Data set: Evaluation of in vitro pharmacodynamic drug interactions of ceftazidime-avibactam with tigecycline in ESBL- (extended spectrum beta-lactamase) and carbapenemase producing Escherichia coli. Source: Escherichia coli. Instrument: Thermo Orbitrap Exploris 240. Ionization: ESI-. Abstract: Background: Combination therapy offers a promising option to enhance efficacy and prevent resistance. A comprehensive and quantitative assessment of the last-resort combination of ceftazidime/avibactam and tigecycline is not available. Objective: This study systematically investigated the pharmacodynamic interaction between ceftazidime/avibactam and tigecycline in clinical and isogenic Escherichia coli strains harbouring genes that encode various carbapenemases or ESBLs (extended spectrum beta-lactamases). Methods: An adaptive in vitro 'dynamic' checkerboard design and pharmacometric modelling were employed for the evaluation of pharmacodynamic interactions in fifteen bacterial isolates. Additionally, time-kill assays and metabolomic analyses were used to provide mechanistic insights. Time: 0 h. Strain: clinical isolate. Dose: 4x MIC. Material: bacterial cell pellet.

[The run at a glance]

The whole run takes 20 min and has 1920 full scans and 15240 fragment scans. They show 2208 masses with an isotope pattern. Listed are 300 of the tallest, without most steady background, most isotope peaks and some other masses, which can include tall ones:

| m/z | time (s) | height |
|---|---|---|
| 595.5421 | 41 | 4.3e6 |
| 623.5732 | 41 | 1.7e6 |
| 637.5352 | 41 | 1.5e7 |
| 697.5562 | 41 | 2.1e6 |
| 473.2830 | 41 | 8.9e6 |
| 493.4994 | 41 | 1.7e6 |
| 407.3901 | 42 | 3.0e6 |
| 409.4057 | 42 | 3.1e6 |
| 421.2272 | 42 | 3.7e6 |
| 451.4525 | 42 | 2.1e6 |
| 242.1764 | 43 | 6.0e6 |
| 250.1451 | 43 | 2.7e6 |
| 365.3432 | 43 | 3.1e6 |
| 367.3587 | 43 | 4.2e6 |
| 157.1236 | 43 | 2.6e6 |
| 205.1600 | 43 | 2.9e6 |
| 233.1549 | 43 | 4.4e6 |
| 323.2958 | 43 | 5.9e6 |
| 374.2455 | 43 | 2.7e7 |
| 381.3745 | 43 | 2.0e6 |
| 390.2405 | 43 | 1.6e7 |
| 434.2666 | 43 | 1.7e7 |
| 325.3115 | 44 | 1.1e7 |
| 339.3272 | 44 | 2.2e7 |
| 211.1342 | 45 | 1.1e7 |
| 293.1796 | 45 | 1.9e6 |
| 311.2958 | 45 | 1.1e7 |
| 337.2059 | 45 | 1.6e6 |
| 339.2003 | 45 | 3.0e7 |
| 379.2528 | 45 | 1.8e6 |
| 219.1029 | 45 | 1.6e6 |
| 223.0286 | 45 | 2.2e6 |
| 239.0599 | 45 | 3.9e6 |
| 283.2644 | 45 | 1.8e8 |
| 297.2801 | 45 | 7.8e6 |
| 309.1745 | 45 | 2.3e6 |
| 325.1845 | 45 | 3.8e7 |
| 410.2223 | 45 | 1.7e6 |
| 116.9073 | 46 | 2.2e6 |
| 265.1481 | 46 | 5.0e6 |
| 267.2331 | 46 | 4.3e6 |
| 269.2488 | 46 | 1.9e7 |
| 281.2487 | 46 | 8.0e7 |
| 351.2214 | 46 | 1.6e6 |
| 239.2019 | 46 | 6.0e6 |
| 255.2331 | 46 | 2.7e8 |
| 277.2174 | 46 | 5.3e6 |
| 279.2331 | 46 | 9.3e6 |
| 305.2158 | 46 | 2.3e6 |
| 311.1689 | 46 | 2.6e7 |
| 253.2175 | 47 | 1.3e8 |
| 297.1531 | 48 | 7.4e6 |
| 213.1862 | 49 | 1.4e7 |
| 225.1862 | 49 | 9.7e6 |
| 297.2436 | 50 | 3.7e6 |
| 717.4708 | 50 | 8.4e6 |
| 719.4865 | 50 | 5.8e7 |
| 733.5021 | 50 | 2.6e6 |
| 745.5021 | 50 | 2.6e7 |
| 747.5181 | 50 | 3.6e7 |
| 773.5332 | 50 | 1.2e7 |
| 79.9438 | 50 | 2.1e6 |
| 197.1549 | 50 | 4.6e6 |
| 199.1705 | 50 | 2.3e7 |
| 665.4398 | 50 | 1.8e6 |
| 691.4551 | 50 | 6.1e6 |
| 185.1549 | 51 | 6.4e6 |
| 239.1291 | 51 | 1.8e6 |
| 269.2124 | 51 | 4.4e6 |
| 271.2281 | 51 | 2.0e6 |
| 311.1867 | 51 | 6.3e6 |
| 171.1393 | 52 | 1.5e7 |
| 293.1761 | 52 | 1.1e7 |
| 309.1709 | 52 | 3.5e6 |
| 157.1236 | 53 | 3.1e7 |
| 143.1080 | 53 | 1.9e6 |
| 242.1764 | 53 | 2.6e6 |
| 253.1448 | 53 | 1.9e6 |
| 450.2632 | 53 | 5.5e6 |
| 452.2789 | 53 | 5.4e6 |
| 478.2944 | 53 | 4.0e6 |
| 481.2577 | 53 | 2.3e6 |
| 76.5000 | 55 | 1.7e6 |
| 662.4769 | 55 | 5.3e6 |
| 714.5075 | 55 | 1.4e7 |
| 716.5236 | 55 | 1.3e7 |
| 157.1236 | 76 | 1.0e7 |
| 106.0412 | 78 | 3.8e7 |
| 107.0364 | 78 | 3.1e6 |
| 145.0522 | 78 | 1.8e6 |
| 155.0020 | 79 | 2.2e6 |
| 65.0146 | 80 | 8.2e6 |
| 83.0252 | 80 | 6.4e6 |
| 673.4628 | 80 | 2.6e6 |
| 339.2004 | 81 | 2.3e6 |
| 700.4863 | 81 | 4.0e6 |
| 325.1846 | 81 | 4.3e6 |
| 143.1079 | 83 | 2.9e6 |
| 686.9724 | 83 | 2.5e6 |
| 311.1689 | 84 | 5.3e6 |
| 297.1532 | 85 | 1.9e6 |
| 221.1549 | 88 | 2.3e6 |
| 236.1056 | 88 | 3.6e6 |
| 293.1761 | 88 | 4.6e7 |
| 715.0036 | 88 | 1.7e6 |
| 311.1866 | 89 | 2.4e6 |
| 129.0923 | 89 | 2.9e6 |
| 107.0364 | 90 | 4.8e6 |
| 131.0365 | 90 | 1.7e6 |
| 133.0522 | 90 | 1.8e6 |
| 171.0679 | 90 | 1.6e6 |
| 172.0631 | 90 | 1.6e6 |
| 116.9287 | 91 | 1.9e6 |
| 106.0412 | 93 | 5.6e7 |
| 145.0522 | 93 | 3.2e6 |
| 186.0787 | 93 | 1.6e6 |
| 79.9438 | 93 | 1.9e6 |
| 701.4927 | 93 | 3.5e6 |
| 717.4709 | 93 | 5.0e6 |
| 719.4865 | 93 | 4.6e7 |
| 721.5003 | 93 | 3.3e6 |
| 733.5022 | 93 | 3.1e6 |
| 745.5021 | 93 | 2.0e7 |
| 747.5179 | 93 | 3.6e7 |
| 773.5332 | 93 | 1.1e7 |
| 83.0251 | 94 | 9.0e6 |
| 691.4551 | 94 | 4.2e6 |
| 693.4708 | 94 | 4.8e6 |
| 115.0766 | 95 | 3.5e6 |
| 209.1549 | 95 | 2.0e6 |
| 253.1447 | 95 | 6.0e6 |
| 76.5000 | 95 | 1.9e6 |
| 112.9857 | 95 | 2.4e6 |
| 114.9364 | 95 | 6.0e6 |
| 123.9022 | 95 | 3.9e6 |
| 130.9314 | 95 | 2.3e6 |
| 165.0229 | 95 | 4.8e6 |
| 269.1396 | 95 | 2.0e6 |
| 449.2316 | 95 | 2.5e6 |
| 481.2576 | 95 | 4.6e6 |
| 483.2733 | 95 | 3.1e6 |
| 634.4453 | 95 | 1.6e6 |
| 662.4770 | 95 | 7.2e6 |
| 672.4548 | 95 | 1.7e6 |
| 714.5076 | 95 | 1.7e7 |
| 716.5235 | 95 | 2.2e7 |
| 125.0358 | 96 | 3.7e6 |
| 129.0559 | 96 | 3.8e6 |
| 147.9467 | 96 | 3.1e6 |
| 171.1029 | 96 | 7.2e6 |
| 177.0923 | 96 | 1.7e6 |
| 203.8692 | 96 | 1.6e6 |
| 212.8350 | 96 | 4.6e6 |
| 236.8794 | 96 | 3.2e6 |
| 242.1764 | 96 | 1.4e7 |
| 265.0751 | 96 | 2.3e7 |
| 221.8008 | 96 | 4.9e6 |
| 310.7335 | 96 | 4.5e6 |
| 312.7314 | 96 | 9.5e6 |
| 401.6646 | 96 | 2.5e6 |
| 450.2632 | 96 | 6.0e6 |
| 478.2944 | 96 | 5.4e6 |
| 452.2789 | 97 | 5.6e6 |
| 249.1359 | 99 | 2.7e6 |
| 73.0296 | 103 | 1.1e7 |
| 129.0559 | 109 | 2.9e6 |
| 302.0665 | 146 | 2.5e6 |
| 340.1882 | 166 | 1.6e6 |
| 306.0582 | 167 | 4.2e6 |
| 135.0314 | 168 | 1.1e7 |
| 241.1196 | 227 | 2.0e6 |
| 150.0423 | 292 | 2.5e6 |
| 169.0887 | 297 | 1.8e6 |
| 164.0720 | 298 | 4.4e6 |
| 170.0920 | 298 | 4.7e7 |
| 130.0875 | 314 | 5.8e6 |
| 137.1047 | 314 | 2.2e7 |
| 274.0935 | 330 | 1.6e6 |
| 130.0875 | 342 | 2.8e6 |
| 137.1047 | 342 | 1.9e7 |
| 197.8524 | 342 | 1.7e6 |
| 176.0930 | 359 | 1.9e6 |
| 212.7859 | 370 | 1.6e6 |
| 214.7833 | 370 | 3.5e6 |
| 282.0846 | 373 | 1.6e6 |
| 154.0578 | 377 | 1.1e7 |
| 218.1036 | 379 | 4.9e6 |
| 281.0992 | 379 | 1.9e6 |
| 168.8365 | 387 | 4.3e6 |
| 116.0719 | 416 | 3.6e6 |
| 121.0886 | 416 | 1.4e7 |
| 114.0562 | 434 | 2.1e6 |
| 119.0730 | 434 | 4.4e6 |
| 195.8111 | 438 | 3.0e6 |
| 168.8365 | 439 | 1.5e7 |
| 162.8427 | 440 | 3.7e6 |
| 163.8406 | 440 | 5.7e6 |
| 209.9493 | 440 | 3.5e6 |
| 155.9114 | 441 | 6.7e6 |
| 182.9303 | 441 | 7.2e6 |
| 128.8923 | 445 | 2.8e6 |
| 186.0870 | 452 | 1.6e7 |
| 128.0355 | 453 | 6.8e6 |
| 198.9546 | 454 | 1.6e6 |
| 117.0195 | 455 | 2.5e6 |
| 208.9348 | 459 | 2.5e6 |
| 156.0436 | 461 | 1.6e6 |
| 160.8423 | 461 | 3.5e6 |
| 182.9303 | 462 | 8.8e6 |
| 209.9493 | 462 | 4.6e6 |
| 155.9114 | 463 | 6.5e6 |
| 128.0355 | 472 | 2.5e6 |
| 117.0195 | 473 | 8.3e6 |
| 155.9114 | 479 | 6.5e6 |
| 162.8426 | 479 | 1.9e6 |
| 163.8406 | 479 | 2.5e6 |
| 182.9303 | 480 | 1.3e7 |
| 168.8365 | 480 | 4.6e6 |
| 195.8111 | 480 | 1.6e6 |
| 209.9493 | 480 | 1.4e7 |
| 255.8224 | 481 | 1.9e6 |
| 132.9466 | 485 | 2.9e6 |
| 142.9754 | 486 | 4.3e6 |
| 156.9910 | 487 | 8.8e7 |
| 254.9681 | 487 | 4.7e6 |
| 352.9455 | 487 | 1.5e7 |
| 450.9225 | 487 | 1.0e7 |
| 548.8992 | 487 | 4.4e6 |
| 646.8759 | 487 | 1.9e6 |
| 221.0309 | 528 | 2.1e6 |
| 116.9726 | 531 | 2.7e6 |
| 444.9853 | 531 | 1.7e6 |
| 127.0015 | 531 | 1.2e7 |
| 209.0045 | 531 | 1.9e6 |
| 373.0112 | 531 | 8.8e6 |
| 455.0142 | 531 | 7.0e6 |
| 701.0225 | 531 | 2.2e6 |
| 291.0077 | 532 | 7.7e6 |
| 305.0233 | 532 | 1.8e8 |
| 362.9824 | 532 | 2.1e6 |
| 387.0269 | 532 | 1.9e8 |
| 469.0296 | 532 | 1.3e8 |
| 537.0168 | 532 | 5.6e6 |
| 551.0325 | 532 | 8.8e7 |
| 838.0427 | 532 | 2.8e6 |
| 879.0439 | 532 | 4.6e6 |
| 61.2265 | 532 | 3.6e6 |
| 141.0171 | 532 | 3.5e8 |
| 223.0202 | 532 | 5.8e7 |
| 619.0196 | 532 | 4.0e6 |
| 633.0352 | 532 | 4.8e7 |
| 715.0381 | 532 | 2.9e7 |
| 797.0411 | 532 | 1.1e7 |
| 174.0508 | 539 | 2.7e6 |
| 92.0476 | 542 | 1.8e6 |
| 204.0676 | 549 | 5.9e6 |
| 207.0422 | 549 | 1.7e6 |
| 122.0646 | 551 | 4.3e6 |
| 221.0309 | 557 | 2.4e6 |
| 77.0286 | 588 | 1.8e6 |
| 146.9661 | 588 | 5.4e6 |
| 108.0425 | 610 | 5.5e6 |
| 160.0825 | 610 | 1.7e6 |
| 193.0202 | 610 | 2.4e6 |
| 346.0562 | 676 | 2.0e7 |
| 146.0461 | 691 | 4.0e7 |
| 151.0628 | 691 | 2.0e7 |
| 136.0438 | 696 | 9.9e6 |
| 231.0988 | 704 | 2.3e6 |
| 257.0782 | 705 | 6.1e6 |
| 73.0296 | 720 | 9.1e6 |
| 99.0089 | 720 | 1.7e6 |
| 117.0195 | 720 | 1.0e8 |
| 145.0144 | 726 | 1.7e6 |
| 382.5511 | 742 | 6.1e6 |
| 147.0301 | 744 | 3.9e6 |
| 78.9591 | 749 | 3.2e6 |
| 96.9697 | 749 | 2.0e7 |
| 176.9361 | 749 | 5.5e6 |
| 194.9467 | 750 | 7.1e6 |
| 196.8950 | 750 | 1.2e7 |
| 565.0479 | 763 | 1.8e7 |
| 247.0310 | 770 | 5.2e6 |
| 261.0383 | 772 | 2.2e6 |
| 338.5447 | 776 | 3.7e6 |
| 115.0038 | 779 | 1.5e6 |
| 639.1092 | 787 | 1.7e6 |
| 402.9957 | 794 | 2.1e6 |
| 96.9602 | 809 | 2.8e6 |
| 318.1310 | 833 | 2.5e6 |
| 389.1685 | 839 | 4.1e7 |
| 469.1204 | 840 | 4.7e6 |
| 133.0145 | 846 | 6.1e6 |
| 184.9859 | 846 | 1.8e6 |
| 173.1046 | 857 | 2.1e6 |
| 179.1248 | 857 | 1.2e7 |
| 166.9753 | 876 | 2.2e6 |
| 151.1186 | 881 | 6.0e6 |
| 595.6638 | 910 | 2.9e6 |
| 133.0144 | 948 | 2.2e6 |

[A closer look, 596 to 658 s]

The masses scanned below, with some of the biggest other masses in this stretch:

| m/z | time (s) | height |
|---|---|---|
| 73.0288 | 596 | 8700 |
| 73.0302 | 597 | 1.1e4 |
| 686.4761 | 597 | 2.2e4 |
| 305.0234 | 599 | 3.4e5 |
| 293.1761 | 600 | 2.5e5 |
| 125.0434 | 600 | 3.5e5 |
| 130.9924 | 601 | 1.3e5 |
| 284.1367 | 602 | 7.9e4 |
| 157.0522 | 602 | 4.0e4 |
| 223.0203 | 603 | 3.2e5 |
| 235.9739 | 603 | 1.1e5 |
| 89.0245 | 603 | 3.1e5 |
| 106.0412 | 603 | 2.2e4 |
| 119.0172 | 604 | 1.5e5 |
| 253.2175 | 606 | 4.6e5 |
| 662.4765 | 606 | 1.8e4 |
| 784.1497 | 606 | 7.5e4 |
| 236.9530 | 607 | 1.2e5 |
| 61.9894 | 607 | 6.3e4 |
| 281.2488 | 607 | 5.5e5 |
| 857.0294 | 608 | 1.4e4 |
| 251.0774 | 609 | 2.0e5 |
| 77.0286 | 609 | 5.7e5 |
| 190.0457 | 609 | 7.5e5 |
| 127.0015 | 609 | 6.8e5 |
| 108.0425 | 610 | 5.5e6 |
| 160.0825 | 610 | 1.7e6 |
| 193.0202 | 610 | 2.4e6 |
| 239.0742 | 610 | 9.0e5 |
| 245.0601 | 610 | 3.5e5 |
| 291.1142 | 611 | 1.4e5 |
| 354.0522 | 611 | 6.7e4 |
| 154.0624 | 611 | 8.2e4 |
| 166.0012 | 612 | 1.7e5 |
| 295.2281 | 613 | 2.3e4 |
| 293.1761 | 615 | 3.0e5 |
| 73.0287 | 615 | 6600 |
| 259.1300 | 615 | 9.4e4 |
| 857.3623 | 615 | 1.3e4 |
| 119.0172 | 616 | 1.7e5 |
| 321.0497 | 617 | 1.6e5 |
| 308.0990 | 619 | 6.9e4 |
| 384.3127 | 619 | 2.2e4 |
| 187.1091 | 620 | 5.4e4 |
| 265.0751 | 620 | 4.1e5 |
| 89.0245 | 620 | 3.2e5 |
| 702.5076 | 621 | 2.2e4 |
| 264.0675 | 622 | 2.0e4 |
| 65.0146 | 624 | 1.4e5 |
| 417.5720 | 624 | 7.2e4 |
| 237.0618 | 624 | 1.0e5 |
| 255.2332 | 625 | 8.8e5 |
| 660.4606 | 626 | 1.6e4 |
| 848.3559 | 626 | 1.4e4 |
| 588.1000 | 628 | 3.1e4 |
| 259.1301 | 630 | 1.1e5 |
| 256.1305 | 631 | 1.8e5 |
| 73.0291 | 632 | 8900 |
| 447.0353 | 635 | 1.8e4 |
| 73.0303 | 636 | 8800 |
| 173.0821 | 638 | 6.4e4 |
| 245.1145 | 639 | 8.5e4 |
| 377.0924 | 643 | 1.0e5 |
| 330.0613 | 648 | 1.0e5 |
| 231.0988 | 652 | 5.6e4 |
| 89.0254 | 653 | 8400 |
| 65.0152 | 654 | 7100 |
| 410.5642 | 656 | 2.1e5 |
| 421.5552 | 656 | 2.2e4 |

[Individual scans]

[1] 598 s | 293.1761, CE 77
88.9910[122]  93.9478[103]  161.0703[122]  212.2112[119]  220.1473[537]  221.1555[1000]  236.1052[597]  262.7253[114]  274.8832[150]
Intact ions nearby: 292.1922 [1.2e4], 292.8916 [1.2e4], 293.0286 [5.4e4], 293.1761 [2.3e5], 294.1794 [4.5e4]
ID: Formula candidates: C17H25O4-, score 0.90. Top candidate: [M+CH3COO]- of C15H22O2.

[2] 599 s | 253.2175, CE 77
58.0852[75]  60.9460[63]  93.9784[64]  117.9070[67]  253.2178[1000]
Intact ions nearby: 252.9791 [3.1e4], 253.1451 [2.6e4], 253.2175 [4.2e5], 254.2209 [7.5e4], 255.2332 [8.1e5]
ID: The ion is C16H29O2-.

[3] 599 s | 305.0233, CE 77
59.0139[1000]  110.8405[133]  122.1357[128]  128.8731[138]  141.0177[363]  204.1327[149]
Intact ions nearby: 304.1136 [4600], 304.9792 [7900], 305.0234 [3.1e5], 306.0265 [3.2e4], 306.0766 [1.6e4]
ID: Probably not a sample metabolite as such: salt cluster ion, C8H12O8Na3-. A better scan would help confirm this.

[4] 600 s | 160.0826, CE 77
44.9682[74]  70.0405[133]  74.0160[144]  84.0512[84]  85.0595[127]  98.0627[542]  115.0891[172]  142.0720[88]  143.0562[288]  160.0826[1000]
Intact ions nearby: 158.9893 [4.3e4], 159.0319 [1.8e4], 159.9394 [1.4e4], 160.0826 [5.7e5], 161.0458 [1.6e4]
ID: Neutral losses: NH3 to 143.0562, H2O to 142.0720.

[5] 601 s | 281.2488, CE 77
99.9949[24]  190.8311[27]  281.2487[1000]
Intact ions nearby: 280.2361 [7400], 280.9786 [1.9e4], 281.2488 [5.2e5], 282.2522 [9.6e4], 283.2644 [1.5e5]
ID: The ion is C18H33O2-. A better scan would help confirm this.

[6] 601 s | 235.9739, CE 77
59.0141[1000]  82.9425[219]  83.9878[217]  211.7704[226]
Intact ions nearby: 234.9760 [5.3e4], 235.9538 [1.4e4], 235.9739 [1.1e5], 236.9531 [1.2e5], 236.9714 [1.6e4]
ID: Reads as inorganic or metal-containing ion. A better scan would help confirm this.

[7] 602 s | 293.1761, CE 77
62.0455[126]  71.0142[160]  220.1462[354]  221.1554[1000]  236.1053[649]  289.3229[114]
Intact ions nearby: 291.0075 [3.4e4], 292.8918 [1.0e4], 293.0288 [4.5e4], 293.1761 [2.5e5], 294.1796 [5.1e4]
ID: Likely formula C17H26O4 ([M-H]-, ion C17H25O4-).
Peak assignments: 71.0142 C3H3O2-; 220.1462 C14H20O2-•; 221.1554 C14H21O2- loss of C3H4O2; 236.1053 C13H16O4-•
Ranked candidates for C17H26O4 [M-H]-: 0.36 CC(C)(C)C1=CC(O)(CCC(=O)O)C=C(C(C)(C)C)C1=O; 0.04 CCOC(=O)C1=CC(O)(C(C)(C)C)C(=O)C(C(C)(C)C)=C1; 0.04 (3,5-ditert-butyl-4-hydroxyphenyl) 3-hydroxypropanoate, CC(C)(C)c1cc(OC(=O)CCO)cc(C(C)(C)C)c1O; 0.56 something else

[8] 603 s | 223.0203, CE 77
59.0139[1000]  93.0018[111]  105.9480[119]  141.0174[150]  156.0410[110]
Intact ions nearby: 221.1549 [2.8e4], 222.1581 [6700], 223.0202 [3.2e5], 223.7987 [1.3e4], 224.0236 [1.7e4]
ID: Probably not a sample metabolite as such: salt cluster ion, C6H9O6Na2-. A better scan would help confirm this.

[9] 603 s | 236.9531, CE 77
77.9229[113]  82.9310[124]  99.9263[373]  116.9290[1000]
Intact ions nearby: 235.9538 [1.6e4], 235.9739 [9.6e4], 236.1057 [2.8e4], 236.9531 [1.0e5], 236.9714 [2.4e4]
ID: Reads as inorganic or metal-containing ion. A better scan would help confirm this.

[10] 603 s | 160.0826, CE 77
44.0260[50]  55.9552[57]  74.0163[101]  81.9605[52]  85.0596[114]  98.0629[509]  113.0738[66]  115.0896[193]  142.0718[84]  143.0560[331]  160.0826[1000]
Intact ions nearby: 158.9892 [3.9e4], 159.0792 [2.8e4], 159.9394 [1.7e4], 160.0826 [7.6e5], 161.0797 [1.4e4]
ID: Neutral losses: NH3 to 143.0560, H2O to 142.0718.

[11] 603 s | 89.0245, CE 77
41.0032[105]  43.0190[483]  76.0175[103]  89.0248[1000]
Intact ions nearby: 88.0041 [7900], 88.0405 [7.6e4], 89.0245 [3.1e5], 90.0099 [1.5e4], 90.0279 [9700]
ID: The ion is C3H5O3-.
Peak assignments: 41.0032 C2HO- loss of CH4O2; 43.0190 C2H3O- loss of CH2O2; 89.0248 C3H5O3- precursor

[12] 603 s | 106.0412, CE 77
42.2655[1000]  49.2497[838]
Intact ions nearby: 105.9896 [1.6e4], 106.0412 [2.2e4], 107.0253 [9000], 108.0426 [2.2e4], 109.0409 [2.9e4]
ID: The ion is C5H4N3-. A better scan would help confirm this. Much of the strong signal is not assigned to this ion.

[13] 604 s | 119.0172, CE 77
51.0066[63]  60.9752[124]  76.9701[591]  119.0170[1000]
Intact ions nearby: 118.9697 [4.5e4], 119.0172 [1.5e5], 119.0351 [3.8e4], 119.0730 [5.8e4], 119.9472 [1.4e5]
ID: Best ion formula, uncertain: C4H7O2S-. The spectrum may be mixed.
Peak assignments: 60.9752 CHOS- loss of C3H6O; 76.9701 CHO2S- loss of C3H6; 119.0170 C4H7O2S- precursor

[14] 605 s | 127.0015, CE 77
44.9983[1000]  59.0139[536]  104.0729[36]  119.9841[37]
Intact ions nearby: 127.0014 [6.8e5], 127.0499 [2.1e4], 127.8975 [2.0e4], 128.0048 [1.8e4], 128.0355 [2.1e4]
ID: Probably not a sample metabolite as such: salt cluster ion, C3H4O4Na-. A better scan would help confirm this.

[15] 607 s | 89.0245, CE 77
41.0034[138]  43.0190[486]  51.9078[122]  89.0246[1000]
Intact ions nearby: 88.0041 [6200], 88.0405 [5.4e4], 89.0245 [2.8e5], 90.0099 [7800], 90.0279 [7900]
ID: The ion is C3H5O3-.
Peak assignments: 41.0034 C2HO- loss of CH4O2; 43.0190 C2H3O- loss of CH2O2; 89.0246 C3H5O3- precursor

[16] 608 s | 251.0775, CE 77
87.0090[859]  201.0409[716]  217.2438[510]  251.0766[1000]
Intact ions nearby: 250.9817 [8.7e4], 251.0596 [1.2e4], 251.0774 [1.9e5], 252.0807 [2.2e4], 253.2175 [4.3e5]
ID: Best ion formula, uncertain: C9H15O8-.
Peak assignments: 87.0090 C3H3O3-; 201.0409 C8H9O6-; 251.0766 C9H15O8- precursor
Ranked candidates for C9H16O8 [M-H]-: 0.37 O=C(O)C1(O)CC(O)CC(C(O)C(O)CO)O1; 0.11 COC1(C(=O)O)CC(O)C(O)C(C(O)CO)O1; 0.05 2,5,6,7,8,9-hexahydroxynonane-3,4-dione, CC(O)C(=O)C(=O)C(O)C(O)C(O)C(O)CO; 0.05 COC(CO)C1OC(O)(C(=O)O)CC(O)C1O; 0.42 something else

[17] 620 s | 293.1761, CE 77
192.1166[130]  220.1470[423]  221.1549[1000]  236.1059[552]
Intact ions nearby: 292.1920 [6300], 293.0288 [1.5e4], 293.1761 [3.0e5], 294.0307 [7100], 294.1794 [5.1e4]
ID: Likely formula C17H26O4 ([M-H]-, ion C17H25O4-).
Peak assignments: 192.1166 C12H16O2-•; 220.1470 C14H20O2-•; 221.1549 C14H21O2- loss of C3H4O2; 236.1059 C13H16O4-•
Ranked candidates for C17H26O4 [M-H]-: 0.36 CC(C)(C)C1=CC(O)(CCC(=O)O)C=C(C(C)(C)C)C1=O; 0.04 CCOC(=O)C1=CC(O)(C(C)(C)C)C(=O)C(C(C)(C)C)=C1; 0.04 (3,5-ditert-butyl-4-hydroxyphenyl) 3-hydroxypropanoate, CC(C)(C)c1cc(OC(=O)CCO)cc(C(C)(C)C)c1O; 0.56 something else

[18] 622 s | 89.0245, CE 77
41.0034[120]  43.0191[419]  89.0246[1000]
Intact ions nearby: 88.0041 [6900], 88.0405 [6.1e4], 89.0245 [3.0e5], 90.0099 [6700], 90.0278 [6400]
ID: The ion is C3H5O3-.
Peak assignments: 41.0034 C2HO- loss of CH4O2; 43.0191 C2H3O- loss of CH2O2; 89.0246 C3H5O3- precursor

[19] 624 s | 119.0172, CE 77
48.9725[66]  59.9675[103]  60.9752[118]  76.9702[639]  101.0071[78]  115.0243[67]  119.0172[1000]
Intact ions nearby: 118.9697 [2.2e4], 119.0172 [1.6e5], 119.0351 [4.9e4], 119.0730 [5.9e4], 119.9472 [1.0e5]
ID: Best ion formula, uncertain: C4H7O2S-. Class: Sulfonyls.
Peak assignments: 60.9752 CHOS- loss of C3H6O; 76.9702 CHO2S- loss of C3H6; 101.0071 C4H5OS- loss of H2O; 119.0172 C4H7O2S- precursor

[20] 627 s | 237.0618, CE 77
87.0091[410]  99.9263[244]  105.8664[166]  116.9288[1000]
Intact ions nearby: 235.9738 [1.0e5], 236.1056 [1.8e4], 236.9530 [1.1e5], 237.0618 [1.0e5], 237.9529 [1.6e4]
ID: Best ion formula, uncertain: C8H13O8-. Much of the strong signal is not assigned to this ion. The spectrum may be mixed.

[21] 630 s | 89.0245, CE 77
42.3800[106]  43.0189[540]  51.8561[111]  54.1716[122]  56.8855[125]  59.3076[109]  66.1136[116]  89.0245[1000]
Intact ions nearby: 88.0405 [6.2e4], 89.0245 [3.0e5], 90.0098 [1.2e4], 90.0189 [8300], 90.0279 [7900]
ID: The ion is C3H5O3-. A better scan would help confirm this.

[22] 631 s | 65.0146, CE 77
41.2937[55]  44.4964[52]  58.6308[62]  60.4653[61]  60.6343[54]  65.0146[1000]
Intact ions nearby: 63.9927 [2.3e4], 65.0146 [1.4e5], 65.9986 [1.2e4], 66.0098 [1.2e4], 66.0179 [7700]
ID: Best ion formula, uncertain: C3HN2-. A better scan would help confirm this.

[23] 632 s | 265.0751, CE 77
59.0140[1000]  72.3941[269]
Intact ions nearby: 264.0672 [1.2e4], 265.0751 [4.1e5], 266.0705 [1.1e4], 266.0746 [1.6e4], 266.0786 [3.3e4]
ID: Best ion formula, uncertain: C10H17O6S-. A better scan would help confirm this.
Peak assignments: 59.0140 C2H3O2-

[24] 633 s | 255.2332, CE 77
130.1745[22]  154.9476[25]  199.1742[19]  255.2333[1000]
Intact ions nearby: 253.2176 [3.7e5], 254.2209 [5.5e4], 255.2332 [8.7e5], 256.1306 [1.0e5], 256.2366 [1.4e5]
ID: Likely formula C16H32O2 ([M-H]-, ion C16H31O2-).

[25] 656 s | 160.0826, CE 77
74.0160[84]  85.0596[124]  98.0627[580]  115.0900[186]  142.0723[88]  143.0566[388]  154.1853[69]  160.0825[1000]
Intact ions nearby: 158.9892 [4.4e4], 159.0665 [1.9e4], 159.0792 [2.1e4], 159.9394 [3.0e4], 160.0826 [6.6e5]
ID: Neutral losses: NH3 to 143.0566, H2O to 142.0723.

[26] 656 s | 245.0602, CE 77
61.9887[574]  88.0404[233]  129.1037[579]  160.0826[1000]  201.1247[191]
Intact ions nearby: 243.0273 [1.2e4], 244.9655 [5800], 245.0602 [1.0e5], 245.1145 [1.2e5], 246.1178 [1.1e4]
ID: Not annotated. The spectrum may be mixed.

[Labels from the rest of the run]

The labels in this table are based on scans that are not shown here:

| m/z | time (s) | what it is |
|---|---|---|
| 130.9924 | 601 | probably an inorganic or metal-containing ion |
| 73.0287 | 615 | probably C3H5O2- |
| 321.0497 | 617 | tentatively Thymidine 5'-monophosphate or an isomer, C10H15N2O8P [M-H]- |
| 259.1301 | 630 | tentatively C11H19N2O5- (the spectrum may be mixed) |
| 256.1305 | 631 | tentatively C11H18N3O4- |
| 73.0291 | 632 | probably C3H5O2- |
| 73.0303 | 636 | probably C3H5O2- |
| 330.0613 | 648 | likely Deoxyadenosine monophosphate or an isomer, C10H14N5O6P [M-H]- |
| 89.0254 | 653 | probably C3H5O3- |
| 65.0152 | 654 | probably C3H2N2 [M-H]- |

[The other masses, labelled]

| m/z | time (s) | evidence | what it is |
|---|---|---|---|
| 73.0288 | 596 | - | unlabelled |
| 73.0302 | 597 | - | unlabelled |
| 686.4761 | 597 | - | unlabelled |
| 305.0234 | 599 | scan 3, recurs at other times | probably a salt cluster ion (perhaps background, or a peak's tail) |
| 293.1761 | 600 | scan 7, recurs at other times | probably C17H26O4 [M-H]- (perhaps background, or a peak's tail) |
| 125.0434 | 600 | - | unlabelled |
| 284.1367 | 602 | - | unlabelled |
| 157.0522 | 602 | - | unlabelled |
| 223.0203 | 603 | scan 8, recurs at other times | probably a salt cluster ion (perhaps background, or a peak's tail) |
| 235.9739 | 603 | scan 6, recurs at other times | probably an inorganic or metal-containing ion (perhaps background, or a peak's tail) |
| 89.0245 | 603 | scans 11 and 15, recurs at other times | C3H5O3- (perhaps background, or a peak's tail) |
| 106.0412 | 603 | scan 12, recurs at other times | probably C5H4N3- (the spectrum may be mixed) (perhaps background, or a peak's tail) |
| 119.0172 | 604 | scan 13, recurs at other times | tentatively C4H7O2S- (the spectrum may be mixed) (perhaps background, or a peak's tail) |
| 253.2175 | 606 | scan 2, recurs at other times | probably C16H29O2- (perhaps background, or a peak's tail) |
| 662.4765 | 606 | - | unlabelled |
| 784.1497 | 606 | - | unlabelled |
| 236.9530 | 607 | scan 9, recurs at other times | probably an inorganic or metal-containing ion (perhaps background, or a peak's tail) |
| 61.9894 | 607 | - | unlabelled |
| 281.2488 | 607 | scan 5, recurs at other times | probably C18H33O2- (perhaps background, or a peak's tail) |
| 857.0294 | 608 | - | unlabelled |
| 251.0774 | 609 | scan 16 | tentatively C9H15O8- |
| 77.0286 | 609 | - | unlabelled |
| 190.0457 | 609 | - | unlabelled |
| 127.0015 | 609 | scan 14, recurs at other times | probably a salt cluster ion (perhaps background, or a peak's tail) |
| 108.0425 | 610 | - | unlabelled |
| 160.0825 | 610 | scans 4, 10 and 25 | unlabelled |
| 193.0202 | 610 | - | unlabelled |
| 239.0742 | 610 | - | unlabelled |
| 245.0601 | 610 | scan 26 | unlabelled |
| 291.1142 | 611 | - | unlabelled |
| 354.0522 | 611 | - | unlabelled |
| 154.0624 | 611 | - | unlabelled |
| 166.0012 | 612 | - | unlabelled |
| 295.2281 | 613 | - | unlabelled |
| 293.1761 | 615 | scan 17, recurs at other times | probably C17H26O4 [M-H]- (perhaps background, or a peak's tail) |
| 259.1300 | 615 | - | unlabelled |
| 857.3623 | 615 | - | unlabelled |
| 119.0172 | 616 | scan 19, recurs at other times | tentatively C4H7O2S- (perhaps background, or a peak's tail) |
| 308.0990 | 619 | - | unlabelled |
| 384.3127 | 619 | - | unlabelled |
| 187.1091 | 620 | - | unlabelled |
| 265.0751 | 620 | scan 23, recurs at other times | tentatively C10H17O6S- (perhaps background, or a peak's tail) |
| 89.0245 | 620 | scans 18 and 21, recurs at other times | C3H5O3- (perhaps background, or a peak's tail) |
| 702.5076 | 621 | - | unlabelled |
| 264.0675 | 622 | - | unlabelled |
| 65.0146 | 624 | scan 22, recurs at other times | tentatively C3HN2- (perhaps background, or a peak's tail) |
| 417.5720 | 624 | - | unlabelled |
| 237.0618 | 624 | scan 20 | tentatively C8H13O8- (the spectrum may be mixed) |
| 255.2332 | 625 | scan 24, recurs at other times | probably C16H32O2 [M-H]- (perhaps background, or a peak's tail) |
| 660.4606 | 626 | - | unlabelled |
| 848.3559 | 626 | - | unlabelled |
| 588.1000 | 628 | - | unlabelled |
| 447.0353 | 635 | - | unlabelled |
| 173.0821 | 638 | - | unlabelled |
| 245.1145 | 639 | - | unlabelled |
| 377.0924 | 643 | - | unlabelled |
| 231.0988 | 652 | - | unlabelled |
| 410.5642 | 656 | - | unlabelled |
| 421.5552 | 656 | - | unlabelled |